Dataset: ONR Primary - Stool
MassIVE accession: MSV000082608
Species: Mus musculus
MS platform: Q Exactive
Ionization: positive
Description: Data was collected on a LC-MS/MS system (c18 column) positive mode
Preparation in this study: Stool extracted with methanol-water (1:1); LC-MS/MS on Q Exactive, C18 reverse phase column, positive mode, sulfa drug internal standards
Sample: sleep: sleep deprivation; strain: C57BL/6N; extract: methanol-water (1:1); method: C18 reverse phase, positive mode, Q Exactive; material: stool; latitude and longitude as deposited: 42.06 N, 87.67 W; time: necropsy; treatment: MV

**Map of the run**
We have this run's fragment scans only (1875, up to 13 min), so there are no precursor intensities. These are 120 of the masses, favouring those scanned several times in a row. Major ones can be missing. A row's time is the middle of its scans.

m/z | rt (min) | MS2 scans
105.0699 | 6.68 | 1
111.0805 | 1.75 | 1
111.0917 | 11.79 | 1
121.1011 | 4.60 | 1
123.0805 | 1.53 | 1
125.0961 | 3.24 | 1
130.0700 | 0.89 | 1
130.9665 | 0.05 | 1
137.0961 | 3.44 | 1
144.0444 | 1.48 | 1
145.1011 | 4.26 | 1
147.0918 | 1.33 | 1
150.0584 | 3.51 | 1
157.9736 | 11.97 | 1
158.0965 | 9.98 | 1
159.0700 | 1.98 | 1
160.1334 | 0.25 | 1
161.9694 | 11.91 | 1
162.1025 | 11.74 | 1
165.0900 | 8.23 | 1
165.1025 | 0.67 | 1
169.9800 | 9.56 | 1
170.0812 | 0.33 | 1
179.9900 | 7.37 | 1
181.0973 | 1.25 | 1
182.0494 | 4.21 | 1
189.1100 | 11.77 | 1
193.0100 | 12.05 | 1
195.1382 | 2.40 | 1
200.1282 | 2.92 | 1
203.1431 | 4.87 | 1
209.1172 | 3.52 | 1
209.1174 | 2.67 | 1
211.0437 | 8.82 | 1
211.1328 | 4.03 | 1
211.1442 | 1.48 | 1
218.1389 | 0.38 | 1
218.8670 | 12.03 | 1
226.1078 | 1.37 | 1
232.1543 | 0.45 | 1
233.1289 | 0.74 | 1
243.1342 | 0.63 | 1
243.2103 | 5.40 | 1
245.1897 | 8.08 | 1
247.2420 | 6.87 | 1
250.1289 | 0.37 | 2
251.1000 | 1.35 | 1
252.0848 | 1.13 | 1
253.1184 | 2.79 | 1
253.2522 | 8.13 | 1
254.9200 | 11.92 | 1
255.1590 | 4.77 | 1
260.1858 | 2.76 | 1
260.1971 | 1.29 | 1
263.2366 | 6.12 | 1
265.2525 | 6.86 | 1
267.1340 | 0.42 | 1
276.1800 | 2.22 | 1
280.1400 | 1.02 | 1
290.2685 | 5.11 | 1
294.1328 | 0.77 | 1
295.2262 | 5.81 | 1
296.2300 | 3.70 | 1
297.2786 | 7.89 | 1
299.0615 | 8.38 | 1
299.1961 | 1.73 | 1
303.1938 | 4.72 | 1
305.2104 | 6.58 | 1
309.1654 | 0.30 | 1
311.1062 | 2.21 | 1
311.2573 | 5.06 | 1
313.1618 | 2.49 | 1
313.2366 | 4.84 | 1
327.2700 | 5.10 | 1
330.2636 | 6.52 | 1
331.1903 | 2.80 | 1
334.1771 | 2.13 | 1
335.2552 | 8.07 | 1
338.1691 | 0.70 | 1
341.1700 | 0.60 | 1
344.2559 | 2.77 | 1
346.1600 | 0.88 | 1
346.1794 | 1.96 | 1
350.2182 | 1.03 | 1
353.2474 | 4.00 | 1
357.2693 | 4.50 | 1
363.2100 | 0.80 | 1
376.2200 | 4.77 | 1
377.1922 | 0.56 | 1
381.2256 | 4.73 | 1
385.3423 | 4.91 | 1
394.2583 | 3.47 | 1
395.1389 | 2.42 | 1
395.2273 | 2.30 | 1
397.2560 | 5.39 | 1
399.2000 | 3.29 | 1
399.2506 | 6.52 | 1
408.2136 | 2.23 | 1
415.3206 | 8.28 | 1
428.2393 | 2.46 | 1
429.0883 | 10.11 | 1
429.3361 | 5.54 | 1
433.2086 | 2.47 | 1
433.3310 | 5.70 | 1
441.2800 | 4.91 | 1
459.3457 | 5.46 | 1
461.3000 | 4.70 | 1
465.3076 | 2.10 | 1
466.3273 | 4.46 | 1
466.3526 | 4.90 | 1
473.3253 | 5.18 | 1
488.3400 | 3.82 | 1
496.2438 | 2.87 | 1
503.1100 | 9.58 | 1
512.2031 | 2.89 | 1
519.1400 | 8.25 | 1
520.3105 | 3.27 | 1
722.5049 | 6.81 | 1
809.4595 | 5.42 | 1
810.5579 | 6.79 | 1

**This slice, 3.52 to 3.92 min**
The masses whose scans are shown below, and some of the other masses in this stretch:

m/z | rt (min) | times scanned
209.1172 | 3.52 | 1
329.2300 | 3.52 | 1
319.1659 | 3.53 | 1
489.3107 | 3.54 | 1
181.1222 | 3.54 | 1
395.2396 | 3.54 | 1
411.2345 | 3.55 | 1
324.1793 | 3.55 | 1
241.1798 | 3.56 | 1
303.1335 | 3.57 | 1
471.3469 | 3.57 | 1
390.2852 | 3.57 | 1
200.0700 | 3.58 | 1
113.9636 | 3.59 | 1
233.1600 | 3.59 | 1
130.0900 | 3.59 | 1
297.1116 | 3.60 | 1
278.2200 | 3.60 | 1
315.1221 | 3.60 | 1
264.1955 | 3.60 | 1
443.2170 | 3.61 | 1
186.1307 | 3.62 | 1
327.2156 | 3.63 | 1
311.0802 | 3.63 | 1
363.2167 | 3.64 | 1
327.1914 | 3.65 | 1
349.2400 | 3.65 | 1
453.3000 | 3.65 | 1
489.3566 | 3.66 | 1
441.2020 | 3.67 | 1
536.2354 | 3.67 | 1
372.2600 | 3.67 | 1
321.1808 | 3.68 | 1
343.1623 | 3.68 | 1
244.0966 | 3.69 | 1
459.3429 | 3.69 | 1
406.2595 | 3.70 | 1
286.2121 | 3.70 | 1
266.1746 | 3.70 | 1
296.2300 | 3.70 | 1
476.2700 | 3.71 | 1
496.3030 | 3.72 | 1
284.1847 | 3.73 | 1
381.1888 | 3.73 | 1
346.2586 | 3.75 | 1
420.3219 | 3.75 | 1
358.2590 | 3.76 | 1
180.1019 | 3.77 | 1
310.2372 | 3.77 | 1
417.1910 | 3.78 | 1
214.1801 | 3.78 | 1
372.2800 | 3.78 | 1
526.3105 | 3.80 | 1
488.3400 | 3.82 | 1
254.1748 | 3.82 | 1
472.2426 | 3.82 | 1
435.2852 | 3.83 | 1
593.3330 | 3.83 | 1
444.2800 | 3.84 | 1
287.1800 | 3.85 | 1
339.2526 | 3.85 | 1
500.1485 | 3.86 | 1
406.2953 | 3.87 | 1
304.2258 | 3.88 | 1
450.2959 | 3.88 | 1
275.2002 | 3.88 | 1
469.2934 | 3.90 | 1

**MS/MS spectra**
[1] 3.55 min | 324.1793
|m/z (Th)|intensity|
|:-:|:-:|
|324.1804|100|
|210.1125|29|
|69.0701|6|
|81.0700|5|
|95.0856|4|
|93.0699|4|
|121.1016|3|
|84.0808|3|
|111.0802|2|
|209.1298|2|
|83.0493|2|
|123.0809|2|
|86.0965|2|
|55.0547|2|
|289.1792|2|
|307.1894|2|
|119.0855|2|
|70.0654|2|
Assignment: Low-mass fragments fit 121.1016 C9H13+, 95.0856 C7H11+, 93.0699 C7H9+, 81.0700 C6H9+, 69.0701 C5H9+. Candidate ion formulas, none certain: C17H26NO5+ 0.28. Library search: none.

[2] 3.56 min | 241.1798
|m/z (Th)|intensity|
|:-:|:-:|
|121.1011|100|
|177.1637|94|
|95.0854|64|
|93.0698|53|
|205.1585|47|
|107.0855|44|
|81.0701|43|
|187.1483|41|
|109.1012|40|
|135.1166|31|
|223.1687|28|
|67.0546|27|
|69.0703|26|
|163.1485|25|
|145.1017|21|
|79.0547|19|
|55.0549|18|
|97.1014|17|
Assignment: Fragments: 205.1585 C14H21O+, 177.1637 C13H21+, 121.1011 C9H13+, 107.0855 C8H11+, 95.0854 C7H11+, 93.0698 C7H9+. Level 3: related to the [M+H]+ ion of 2-(7-hydroxy-6-methyloctyl)-2H-furan-5-one, CC(O)C(C)CCCCCC1C=CC(=O)O1, with +CH2 (+14.0157 Da). Likely C14H24O3, observed as [M+H]+. The formula is firmer than the structure.

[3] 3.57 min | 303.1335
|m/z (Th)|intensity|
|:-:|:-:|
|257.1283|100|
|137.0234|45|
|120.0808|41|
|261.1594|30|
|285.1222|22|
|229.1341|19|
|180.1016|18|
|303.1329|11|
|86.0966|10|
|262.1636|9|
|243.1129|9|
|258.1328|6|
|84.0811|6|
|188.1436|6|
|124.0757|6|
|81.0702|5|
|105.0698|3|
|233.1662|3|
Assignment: Mass differences fit H2O to 285.1222, CH2O2 to 257.1283, C2H2O3 to 229.1341. Composition C16H19N2O4+; not identified further. A better scan would help confirm this. Estimated probability 0.93.

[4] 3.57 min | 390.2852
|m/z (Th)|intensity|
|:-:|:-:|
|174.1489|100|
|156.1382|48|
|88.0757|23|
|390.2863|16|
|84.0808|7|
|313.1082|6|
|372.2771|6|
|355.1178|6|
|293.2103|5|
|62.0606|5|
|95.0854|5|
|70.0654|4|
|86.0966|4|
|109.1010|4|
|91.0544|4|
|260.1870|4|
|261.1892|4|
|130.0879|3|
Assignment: Ion formula probably C20H40NO6+. This ion alone may not settle the call. Estimated probability 0.69.

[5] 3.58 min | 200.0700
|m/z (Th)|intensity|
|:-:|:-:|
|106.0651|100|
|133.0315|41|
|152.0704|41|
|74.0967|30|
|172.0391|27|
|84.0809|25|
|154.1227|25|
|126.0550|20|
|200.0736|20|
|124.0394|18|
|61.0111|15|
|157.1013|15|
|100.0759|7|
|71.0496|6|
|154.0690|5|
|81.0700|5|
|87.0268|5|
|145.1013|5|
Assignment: Mass differences fit C2H4 to 172.0391. Low-mass fragments fit 126.0550 C6H8NO2+, 124.0394 C6H6NO2+, 106.0651 C7H8N+, 74.0967 C4H12N+, 71.0496 C4H7O+. No confident formula. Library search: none.

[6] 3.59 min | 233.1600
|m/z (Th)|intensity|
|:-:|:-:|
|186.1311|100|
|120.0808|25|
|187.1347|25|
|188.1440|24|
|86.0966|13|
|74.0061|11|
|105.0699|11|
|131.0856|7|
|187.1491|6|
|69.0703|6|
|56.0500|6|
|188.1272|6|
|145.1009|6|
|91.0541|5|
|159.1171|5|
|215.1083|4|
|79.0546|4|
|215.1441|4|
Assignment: Low-mass fragments fit 86.0966 C5H12N+, 56.0500 C3H6N+. No confident formula. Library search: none.

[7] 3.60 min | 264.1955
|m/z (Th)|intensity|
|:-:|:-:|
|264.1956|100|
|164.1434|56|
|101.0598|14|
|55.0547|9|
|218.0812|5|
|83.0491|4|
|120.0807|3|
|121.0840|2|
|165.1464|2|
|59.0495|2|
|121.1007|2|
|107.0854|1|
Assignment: Assigned ions: 164.1434 C11H18N+, 120.0807 C8H10N+, 101.0598 C5H9O2+, 83.0491 C5H7O+, 55.0547 C4H7+. Composition C16H26NO2+; not identified further. Estimated probability 0.99.

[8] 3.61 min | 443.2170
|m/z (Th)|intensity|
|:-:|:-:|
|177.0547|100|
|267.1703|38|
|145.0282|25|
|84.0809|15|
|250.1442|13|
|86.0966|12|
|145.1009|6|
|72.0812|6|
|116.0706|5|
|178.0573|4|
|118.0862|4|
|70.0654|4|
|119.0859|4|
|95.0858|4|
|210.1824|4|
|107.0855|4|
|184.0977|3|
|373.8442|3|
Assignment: Composition C24H31N2O6+; not identified further. Estimated probability 0.98.

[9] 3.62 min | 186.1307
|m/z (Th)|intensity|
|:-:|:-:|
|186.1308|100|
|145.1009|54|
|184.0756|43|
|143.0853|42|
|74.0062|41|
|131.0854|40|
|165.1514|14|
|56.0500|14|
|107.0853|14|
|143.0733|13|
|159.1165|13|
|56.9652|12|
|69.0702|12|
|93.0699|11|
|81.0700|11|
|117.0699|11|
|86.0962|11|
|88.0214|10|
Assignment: Low-mass fragments fit 86.0962 C5H12N+, 81.0700 C6H9+, 69.0702 C5H9+, 56.0500 C3H6N+. No confident formula. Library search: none.

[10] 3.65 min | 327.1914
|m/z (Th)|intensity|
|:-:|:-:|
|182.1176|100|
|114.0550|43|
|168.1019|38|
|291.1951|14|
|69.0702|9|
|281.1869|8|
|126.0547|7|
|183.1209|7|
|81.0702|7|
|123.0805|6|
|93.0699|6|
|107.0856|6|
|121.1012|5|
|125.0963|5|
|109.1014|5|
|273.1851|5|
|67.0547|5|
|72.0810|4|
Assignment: Ion formula probably C16H27N2O5+. Estimated probability 0.68.

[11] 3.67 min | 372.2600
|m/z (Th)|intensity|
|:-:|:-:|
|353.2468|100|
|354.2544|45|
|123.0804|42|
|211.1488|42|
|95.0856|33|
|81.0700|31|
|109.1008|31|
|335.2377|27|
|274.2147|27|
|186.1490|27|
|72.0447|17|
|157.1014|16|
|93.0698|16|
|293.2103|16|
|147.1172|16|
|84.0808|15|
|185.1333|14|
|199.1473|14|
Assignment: Low-mass fragments fit 123.0804 C8H11O+, 109.1008 C8H13+, 95.0856 C7H11+, 81.0700 C6H9+, 72.0447 C3H6NO+. No confident formula. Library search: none.

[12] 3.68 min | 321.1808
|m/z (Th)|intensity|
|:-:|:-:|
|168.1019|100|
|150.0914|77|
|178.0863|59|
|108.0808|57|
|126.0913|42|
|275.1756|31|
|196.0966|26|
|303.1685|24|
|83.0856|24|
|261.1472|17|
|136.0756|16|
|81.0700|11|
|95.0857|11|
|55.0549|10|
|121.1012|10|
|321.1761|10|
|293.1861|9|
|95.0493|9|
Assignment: Likely formula C17H24N2O4 ([M+H]+, ion C17H25N2O4+). Estimated probability 0.89.

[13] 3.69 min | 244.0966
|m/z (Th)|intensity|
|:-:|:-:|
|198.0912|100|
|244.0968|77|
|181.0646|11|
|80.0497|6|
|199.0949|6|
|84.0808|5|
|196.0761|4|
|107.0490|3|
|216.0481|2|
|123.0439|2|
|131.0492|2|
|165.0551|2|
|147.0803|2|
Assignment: Assigned ions: 198.0912 C13H12NO+, 196.0761 C13H10NO+, 181.0646 C13H9O+, 80.0497 C5H6N+. Likely formula C14H13NO3 ([M+H]+, ion C14H14NO3+). Estimated probability 0.83.

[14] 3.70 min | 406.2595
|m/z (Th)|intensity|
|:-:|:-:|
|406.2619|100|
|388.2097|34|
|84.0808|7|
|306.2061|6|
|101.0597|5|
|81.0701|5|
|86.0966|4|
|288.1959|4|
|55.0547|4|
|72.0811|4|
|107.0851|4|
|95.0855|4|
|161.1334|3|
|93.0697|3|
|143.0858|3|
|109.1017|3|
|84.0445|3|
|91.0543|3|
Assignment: Low-mass fragments fit 101.0597 C5H9O2+, 86.0966 C5H12N+, 84.0808 C5H10N+, 81.0701 C6H9+, 55.0547 C4H7+. Often a marker: 84.0808 (lysine or pipecolate immonium); isomers are possible. No confident formula. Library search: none.

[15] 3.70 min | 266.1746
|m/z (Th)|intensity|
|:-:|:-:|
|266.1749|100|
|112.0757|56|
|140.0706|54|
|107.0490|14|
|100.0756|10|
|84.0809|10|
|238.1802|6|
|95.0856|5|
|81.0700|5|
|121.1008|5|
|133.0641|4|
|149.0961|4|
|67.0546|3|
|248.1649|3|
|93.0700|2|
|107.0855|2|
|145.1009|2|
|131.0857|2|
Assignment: Fragments: 140.0706 C7H10NO2+, 112.0757 C6H10NO+, 107.0490 C7H7O+, 100.0756 C5H10NO+. Composition C15H24NO3+; not identified further. Estimated probability 0.99.

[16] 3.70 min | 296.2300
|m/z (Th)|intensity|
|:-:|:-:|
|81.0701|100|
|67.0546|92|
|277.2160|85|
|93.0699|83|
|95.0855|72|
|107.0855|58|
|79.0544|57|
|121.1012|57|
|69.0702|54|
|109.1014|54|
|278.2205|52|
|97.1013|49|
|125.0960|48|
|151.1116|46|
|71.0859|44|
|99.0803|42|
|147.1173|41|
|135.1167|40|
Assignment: Mass differences fit H2O to 278.2205. Tentatively the lipid FA 18:3;O (C18H30O3, [M+H]+). The selected precursor is its M+1 isotope peak. Estimated probability 0.52.

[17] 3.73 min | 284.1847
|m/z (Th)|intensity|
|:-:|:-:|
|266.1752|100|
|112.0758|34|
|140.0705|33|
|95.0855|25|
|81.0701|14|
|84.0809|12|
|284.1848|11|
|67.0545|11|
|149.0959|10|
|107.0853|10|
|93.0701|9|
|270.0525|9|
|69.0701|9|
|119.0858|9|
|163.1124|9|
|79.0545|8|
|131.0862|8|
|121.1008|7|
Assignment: Peaks explained: 266.1752 C15H24NO3+, 140.0705 C7H10NO2+, 112.0758 C6H10NO+, 95.0855 C7H11+. Composition C15H26NO4+; not identified further. Estimated probability 1.00.

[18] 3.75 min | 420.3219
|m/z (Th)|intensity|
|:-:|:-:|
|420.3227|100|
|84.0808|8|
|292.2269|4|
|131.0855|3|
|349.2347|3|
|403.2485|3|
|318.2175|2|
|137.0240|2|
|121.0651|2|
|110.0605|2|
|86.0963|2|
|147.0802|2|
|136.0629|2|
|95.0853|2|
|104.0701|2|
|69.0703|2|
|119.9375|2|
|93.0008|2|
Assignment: Assigned product ions: 292.2269 C18H30NO2+, 84.0808 C5H10N+. Ion formula probably C24H42N3O3+. Estimated probability 0.55.

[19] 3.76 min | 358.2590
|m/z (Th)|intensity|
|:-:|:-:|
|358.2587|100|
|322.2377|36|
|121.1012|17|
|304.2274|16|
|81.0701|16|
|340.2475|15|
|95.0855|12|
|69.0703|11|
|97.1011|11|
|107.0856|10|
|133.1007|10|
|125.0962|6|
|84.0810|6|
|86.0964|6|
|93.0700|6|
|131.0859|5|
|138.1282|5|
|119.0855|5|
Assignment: Likely formula C19H35NO5 ([M+H]+, ion C19H36NO5+). Estimated probability 0.71.

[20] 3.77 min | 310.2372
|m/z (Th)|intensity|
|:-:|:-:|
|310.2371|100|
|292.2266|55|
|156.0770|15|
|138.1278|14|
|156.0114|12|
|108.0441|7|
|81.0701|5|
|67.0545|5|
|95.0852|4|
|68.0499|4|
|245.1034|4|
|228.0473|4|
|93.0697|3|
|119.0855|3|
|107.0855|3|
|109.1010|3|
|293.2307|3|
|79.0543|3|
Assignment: Ion formula probably C18H32NO3+. This ion alone may not settle the call. Estimated probability 0.73.

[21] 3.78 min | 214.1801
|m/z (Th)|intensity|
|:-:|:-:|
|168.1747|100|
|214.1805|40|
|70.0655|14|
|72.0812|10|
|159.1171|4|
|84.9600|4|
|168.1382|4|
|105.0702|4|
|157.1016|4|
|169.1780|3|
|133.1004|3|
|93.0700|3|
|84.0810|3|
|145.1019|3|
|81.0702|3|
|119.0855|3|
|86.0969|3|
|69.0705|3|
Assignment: Likely formula C12H23NO2 ([M+H]+, ion C12H24NO2+). Estimated probability 0.96. Class: Carboxylic acids and derivatives.
Possible structures for C12H23NO2 [M+H]+ (probability): 10% 1-heptylpyrrolidine-2-carboxylic acid, CCCCCCCN1CCCC1C(=O)O | 90% something else

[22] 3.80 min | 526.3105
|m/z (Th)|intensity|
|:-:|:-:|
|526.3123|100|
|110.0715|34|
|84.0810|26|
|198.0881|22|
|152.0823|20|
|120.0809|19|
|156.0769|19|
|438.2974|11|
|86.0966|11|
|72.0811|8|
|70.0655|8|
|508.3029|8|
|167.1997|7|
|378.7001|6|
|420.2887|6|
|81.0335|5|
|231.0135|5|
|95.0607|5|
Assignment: Likely formula C26H43N3O8 ([M+H]+, ion C26H44N3O8+). A better scan would help confirm this. Estimated probability 0.83.

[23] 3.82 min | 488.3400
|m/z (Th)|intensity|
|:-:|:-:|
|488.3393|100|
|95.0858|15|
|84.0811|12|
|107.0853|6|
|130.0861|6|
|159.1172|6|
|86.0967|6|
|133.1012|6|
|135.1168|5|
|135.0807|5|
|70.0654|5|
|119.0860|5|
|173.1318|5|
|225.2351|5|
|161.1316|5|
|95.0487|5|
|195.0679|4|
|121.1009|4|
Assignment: Low-mass fragments fit 159.1172 C12H15+, 130.0861 C6H12NO2+, 107.0853 C8H11+, 95.0858 C7H11+, 84.0811 C5H10N+. Often a marker: 84.0811 (lysine or pipecolate immonium); isomers are possible. Candidate ion formulas, none certain: C26H50NO5S+ 0.78. Top candidate: [M+H]+ of C26H49NO5S. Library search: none.

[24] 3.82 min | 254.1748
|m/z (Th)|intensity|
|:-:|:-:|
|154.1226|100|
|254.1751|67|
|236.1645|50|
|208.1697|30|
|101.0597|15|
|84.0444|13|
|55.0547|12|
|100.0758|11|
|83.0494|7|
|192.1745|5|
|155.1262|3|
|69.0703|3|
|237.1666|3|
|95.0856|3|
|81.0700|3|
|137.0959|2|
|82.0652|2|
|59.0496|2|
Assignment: Fragment formulas: 236.1645 C14H22NO2+, 154.1226 C9H16NO+. Likely formula C14H23NO3 ([M+H]+, ion C14H24NO3+). Estimated probability 0.82.

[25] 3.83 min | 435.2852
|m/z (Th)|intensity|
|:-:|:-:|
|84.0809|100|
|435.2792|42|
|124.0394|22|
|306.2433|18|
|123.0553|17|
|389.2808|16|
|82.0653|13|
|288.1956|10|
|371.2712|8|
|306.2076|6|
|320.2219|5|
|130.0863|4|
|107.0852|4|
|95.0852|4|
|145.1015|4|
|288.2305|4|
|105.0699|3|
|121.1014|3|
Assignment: Composition C24H39N2O5+; not identified further. Estimated probability 0.97.

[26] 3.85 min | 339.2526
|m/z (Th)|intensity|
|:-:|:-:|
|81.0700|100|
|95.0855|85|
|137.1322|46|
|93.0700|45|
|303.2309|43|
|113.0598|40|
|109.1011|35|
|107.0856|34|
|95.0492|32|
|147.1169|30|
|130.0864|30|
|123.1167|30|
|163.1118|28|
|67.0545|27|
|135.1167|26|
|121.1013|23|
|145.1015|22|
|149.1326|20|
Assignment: Peaks explained: 137.1322 C10H17+, 95.0855 C7H11+, 93.0700 C7H9+, 81.0700 C6H9+. Composition C20H35O4+; not identified further. Estimated probability 1.00.

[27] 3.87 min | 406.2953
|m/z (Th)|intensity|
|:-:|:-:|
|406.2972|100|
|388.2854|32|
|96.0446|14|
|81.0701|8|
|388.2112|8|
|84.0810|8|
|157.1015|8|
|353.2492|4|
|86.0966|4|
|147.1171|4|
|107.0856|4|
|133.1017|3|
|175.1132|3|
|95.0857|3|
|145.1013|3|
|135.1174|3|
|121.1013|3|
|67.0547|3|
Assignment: Composition C24H40NO4+; not identified further. Estimated probability 0.97.

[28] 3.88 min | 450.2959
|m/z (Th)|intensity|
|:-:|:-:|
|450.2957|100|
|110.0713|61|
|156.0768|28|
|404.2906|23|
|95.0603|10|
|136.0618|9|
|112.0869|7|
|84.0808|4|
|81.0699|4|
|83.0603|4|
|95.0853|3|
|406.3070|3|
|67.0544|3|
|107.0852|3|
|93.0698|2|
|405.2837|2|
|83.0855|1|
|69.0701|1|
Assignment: Ion formula probably C24H40N3O5+. Estimated probability 0.58.

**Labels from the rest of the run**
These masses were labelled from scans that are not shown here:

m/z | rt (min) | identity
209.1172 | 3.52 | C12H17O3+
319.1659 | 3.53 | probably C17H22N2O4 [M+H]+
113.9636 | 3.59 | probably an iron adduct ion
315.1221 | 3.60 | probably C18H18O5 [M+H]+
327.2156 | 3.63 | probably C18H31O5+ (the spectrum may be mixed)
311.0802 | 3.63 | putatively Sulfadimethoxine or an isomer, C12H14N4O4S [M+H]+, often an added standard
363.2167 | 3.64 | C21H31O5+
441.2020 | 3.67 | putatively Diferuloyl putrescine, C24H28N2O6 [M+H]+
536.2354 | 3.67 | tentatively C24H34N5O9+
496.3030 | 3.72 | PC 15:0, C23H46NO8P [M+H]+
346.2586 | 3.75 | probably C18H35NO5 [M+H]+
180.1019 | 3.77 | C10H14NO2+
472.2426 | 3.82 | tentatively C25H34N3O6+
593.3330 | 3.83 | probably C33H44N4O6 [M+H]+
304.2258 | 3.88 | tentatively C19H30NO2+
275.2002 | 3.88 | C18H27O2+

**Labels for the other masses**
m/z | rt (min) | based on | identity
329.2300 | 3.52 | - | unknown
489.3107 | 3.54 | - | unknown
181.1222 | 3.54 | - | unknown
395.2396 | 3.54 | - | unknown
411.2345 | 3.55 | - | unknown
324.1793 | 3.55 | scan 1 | unknown
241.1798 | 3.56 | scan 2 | probably C14H24O3 [M+H]+
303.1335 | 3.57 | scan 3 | probably C16H19N2O4+
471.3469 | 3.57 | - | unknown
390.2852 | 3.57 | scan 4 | tentatively C20H40NO6+
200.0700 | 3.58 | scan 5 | unknown
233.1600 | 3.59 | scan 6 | unknown
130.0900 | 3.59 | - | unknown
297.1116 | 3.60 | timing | probably [M+H-H2O]+ of the molecule that gives 315.1221 (C18H18O5)
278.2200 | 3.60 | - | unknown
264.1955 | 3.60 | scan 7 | C16H26NO2+
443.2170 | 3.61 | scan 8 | C24H31N2O6+
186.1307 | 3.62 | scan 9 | unknown
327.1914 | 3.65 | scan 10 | tentatively C16H27N2O5+
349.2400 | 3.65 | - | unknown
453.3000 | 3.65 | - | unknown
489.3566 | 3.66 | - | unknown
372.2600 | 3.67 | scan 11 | unknown
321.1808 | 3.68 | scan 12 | probably C17H24N2O4 [M+H]+
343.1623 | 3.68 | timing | probably [M+Na]+ of the molecule that gives 321.1808 (C17H24N2O4)
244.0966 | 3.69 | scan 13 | probably C14H13NO3 [M+H]+
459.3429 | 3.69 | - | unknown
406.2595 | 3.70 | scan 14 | unknown
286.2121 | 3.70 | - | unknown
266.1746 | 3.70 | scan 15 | C15H24NO3+
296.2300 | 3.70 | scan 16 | perhaps an isotope peak of C18H31O3+
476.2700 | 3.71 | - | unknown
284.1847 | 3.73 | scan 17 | C15H26NO4+
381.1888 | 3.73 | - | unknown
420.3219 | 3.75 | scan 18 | tentatively C24H42N3O3+
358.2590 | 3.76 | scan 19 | probably C19H35NO5 [M+H]+
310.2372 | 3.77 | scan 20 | tentatively C18H32NO3+
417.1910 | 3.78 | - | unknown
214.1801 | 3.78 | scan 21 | probably C12H23NO2 [M+H]+
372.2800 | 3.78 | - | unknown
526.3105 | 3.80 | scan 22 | probably C26H43N3O8 [M+H]+
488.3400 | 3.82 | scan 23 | unknown
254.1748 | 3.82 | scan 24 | probably C14H23NO3 [M+H]+
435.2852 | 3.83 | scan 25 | C24H39N2O5+
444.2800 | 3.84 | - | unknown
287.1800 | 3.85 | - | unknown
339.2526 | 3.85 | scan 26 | C20H35O4+
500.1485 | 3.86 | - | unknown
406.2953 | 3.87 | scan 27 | C24H40NO4+
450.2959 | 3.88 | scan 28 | tentatively C24H40N3O5+
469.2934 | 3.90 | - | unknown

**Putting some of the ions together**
- At 3.60 min, 2 masses probably come from one molecule, C18H18O5: 315.1221 [M+H]+ and 297.1116 [M+H-H2O]+.
- At 3.68 min, 2 masses probably come from one molecule, C17H24N2O4: 321.1808 [M+H]+ and 343.1623 [M+Na]+.